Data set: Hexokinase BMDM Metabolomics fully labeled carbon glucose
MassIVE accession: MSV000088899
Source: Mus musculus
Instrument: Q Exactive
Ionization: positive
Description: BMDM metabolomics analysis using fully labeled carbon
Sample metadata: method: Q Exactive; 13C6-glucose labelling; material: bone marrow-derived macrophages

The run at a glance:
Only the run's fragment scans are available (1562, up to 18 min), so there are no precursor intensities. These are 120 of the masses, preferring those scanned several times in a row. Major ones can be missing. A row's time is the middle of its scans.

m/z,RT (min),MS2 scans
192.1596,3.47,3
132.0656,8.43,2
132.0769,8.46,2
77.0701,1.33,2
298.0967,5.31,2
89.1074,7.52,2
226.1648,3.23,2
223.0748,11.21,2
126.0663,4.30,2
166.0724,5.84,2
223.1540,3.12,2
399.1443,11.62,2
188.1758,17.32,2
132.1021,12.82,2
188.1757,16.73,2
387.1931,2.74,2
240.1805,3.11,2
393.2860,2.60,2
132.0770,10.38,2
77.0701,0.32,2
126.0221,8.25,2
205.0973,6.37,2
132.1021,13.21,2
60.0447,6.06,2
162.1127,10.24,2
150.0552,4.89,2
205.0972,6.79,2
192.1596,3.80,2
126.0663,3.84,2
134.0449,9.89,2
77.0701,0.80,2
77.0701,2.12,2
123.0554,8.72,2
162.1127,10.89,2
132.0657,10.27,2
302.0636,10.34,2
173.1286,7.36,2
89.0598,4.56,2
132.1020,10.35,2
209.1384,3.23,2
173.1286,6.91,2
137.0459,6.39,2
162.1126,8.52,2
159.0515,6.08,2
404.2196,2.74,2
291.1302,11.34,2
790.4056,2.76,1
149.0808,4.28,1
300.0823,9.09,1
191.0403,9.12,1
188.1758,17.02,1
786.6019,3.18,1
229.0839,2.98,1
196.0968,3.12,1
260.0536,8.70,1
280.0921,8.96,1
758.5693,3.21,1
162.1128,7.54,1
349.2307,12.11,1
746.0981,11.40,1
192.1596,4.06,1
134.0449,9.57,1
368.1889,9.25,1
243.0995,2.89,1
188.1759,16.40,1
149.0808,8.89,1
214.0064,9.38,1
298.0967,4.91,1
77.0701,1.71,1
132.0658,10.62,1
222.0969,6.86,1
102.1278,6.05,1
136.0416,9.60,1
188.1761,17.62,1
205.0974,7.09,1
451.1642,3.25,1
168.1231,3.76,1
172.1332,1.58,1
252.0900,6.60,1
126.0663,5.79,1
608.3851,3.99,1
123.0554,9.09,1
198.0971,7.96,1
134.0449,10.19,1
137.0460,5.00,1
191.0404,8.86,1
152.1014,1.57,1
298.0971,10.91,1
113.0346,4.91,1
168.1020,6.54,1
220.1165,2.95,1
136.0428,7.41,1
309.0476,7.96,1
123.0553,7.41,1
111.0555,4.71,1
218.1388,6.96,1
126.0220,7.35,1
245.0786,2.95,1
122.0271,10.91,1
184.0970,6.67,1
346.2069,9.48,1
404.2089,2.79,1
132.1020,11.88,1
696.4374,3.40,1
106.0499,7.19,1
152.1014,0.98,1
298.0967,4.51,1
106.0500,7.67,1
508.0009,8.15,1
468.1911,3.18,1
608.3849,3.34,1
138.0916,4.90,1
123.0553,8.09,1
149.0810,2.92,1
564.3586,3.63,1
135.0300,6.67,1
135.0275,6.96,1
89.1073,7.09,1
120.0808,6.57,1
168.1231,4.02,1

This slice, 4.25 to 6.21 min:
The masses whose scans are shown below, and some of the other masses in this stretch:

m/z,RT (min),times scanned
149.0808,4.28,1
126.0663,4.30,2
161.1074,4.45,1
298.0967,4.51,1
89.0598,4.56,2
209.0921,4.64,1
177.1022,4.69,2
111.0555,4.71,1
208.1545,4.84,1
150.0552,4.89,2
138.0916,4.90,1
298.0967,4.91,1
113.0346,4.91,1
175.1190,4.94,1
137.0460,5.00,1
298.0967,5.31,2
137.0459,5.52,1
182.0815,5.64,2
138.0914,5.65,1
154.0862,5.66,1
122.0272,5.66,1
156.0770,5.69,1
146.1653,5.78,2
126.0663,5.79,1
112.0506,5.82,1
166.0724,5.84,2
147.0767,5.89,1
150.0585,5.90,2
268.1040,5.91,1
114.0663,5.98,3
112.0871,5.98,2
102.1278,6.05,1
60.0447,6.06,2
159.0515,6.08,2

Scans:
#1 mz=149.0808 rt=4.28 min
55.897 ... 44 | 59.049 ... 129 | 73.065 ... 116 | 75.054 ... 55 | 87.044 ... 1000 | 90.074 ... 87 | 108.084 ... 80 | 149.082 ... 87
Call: C6H13O4+; most likely C6H12O4 as [M+H]+. No structure assigned. Estimated probability 0.98.
Peaks: 59.049 = C3H7O+ loss of C3H6O3; 73.065 = C4H9O+ loss of C2H4O3; 87.044 = C4H7O2+ loss of C2H6O2; 149.082 = C6H13O4+ precursor

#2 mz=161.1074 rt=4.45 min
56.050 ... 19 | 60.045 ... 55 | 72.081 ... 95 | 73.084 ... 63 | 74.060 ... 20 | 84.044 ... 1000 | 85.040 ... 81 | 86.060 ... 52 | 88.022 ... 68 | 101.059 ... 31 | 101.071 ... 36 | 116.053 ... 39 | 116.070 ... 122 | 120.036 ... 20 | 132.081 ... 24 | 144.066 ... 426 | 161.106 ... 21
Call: Best ion formula, uncertain: C10H13N2+. This spectrum alone may not be enough to confirm it. Much of the strong signal is not assigned to this ion.

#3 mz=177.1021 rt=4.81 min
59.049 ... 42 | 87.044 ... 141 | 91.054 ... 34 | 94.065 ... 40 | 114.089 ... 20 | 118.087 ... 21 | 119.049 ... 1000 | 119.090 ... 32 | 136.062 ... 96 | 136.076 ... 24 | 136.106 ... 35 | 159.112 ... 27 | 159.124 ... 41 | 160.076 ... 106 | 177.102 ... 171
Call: Ion formula C10H13N2O+; adduct and structure open. Estimated probability 0.99.
Peaks: 59.049 = C3H7O+; 94.065 = C6H8N+ loss of C4H5NO; 119.049 = C8H7O+ loss of C2H6N2; 160.076 = C10H10NO+ loss of NH3; 177.102 = C10H13N2O+ precursor

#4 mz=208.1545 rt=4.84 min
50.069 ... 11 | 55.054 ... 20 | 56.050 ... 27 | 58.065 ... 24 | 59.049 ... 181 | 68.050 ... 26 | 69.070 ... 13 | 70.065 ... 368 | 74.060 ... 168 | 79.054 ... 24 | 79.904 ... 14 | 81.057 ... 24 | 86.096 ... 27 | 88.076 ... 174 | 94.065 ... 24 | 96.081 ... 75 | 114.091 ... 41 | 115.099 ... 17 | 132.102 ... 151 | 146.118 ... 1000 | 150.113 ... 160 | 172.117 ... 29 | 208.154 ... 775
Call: Ion formula C9H22NO4+; adduct and structure open. Estimated probability 1.00.
Ranked candidates for C9H22NO4 [M]+: tris(2-hydroxyethyl)-(2-hydroxypropyl)azanium, CC(O)C[N+](CCO)(CCO)CCO (19%); something else (81%)
Peaks: 59.049 = C3H7O+; 70.065 = C4H8N+; 74.060 = C3H8NO+; 88.076 = C4H10NO+; 96.081 = C6H10N+; 114.091 = C6H12NO+; 132.102 = C6H14NO2+ loss of C3H8O2; 146.118 = C7H16NO2+ loss of C2H6O2; 150.113 = C6H16NO3+ loss of C3H6O; 208.154 = C9H22NO4+ precursor

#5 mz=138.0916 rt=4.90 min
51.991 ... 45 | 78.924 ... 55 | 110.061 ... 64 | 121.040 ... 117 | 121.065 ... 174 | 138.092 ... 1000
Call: C8H12NO+; most likely C8H11NO as [M+H]+. No structure assigned. Estimated probability 0.98.
Ranked candidates for C8H11NO [M+H]+: Tyramine, NCCc1ccc(O)cc1 (27%); 1-(furan-3-yl)-2-methylprop-2-en-1-amine, C=C(C)C(N)c1ccoc1 (3%); something else (70%)
Peaks: 110.061 = C6H8NO+ loss of C2H4; 121.065 = C8H9O+ loss of NH3; 138.092 = C8H12NO+ precursor

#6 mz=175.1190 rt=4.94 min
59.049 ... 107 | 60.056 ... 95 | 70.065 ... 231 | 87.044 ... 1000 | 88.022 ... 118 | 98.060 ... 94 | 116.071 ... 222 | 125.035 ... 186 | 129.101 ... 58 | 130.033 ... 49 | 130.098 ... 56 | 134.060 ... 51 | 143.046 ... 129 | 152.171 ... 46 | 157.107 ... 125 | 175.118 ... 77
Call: C6H15N4O2+; most likely C6H14N4O2 as [M+H]+. No structure assigned. Estimated probability 0.93.
Ranked candidates for C6H14N4O2 [M+H]+: Arginine, NC(N)=NCCCC(N)C(=O)O (24%); something else (76%)
Peaks: 59.049 = C3H7O+; 70.065 = C4H8N+; 87.044 = C4H7O2+ loss of C2H8N4; 98.060 = C5H8NO+ loss of CH7N3O; 116.071 = C5H10NO2+ loss of CH5N3; 130.098 = C5H12N3O+ loss of CH3NO; 175.118 = C6H15N4O2+ precursor

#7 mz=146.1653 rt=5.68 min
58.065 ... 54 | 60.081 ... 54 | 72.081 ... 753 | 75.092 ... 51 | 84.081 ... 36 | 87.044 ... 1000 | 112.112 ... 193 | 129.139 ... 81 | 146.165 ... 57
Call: [M+H]+ of C7H19N3: spermidine, NCCCCNCCCN. Much of the strong signal is not assigned to this ion.

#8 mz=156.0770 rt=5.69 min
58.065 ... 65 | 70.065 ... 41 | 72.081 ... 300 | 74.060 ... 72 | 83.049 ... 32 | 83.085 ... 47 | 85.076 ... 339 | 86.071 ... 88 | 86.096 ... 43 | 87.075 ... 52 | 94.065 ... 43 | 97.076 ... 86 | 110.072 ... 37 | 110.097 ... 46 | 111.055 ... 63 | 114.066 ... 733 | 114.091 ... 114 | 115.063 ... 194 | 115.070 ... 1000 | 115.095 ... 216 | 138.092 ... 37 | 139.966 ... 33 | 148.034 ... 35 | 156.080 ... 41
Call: Best ion formula, uncertain: C6H10N3O2+. Estimated probability 0.55.
Peaks: 58.065 = C3H8N+ loss of C3H2N2O2; 70.065 = C4H8N+ loss of C2H2N2O2; 72.081 = C4H10N+ loss of C2N2O2; 74.060 = C3H8NO+ loss of C3H2N2O; 85.076 = C4H9N2+ loss of C2HNO2; 86.071 = C3H8N3+ loss of C3H2O2; 97.076 = C5H9N2+ loss of CHNO2; 111.055 = C5H7N2O+ loss of CH3NO; 114.066 = C4H8N3O+ loss of C2H2O

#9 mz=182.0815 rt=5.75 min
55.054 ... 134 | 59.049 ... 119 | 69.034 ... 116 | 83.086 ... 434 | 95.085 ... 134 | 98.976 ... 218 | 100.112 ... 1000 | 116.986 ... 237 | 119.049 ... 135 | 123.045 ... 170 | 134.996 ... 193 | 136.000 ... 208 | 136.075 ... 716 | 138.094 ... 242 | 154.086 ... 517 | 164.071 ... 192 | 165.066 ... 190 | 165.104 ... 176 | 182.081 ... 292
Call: Ion formula C9H12NO3+; adduct and structure open. Estimated probability 1.00.
Ranked candidates for C9H11NO3 [M+H]+: Tyrosine, NC(Cc1ccc(O)cc1)C(=O)O (12%); CC12C(=O)N=C(O)C1C1CCC2O1 (5%); something else (83%)
Peaks: 55.054 = C4H7+; 59.049 = C3H7O+; 69.034 = C4H5O+; 83.086 = C6H11+ loss of C3HNO3; 95.085 = C7H11+ loss of C2HNO3; 119.049 = C8H7O+ loss of CH5NO2; 123.045 = C7H7O2+ loss of C2H5NO; 136.075 = C8H10NO+ loss of CH2O2; 154.086 = C8H12NO2+ loss of CO; 164.071 = C9H10NO2+ loss of H2O; 182.081 = C9H12NO3+ precursor

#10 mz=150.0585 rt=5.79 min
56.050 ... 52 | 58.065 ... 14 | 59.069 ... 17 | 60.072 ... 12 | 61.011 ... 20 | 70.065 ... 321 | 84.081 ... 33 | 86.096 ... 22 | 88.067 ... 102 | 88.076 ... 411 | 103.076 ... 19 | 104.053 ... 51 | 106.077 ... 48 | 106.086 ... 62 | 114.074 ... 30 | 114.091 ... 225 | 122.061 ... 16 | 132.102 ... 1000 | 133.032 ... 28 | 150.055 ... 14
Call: Ion formula C5H12NO2S+; adduct and structure open.

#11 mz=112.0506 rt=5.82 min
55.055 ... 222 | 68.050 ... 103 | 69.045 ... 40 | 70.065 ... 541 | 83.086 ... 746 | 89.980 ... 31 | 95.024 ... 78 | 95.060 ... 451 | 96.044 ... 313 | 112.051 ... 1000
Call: C4H6N3O+; most likely C4H5N3O as [M+H]+. No structure assigned.

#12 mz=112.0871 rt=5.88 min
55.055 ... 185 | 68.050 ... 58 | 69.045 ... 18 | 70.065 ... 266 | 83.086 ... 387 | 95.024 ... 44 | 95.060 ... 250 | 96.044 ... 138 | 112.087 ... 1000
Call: C5H10N3+; most likely C5H9N3 as [M+H]+. No structure assigned. Estimated probability 0.97.
Ranked candidates for C5H9N3 [M+H]+: 2,5-dihydropyrrole-1-carboximidamide, N=C(N)N1CC=CC1 (23%); 5-imino-3,4-dihydro-2H-pyridin-6-amine, N=C1CCCN=C1N (13%); 6-methyl-4,5-dihydropyrimidin-2-amine, CC1=NC(N)=NCC1 (7%); something else (57%)
Peaks: 55.055 = C4H7+ loss of CH3N3; 68.050 = C4H6N+ loss of CH4N2; 69.045 = C3H5N2+ loss of C2H5N; 70.065 = C4H8N+ loss of CH2N2; 95.060 = C5H7N2+ loss of NH3; 112.087 = C5H10N3+ precursor

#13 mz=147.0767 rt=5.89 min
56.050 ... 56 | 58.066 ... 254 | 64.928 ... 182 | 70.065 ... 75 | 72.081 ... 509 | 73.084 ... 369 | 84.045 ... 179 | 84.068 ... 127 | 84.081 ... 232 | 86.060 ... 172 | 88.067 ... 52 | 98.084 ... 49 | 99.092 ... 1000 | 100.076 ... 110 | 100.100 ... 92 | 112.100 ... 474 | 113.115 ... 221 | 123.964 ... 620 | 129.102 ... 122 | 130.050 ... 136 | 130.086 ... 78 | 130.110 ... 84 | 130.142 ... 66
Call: C5H11N2O3+; most likely C5H10N2O3 as [M+H]+. No structure assigned.

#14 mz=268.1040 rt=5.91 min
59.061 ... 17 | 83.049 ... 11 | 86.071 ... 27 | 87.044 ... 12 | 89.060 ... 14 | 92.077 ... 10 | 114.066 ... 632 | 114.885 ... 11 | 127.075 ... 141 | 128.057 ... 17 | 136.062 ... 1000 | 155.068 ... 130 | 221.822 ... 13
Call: Best ion formula, uncertain: C10H14N5O4+. Estimated probability 0.65.
Peaks: 114.066 = C4H8N3O+; 127.075 = C7H11O2+; 136.062 = C5H6N5+

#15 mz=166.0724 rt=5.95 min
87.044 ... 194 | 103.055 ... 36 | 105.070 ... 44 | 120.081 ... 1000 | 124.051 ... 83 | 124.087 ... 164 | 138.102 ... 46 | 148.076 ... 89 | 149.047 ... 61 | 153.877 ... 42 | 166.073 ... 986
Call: Best ion formula, uncertain: C6H8N5O+.

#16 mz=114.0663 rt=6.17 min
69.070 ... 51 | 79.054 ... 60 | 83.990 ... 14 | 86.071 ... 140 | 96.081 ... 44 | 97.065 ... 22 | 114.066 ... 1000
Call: Ion formula C4H8N3O+; adduct and structure open. This scan alone may not settle the call.

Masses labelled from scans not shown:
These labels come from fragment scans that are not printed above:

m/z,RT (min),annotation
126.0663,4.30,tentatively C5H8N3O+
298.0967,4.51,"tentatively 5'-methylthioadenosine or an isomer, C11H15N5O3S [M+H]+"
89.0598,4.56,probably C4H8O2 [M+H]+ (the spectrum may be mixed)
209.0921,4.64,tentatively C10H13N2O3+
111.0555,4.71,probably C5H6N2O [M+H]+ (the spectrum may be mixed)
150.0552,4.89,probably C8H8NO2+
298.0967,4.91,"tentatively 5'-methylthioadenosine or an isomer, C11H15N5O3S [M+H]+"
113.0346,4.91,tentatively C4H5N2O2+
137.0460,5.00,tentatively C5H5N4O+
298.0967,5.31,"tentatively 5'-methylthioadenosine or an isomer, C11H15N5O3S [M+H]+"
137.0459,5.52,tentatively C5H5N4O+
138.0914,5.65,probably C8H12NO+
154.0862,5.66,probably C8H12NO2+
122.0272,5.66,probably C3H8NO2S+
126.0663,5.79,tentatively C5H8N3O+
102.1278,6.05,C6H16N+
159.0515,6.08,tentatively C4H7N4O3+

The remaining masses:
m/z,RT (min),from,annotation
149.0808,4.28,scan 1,probably C6H12O4 [M+H]+
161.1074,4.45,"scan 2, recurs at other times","tentatively C10H13N2+ (the spectrum may be mixed) (perhaps background, or a peak's tail)"
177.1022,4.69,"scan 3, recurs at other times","C10H13N2O+ (perhaps background, or a peak's tail)"
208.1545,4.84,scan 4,C9H22NO4+
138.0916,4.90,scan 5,probably C8H11NO [M+H]+
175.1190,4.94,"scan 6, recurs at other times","probably C6H14N4O2 [M+H]+ (perhaps background, or a peak's tail)"
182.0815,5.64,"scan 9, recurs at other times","C9H12NO3+ (perhaps background, or a peak's tail)"
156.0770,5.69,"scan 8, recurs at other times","tentatively C6H10N3O2+ (perhaps background, or a peak's tail)"
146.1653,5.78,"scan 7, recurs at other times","likely spermidine, C7H19N3 [M+H]+ (the spectrum may be mixed) (perhaps background, or a peak's tail)"
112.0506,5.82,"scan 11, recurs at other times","probably C4H5N3O [M+H]+ (perhaps background, or a peak's tail)"
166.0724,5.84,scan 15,tentatively C6H8N5O+
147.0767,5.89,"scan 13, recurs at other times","probably C5H10N2O3 [M+H]+ (perhaps background, or a peak's tail)"
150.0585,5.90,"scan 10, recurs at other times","probably C5H12NO2S+ (perhaps background, or a peak's tail)"
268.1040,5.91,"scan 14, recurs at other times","tentatively C10H14N5O4+ (perhaps background, or a peak's tail)"
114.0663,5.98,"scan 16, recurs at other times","probably C4H8N3O+ (perhaps background, or a peak's tail)"
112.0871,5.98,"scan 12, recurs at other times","probably C5H9N3 [M+H]+ (perhaps background, or a peak's tail)"
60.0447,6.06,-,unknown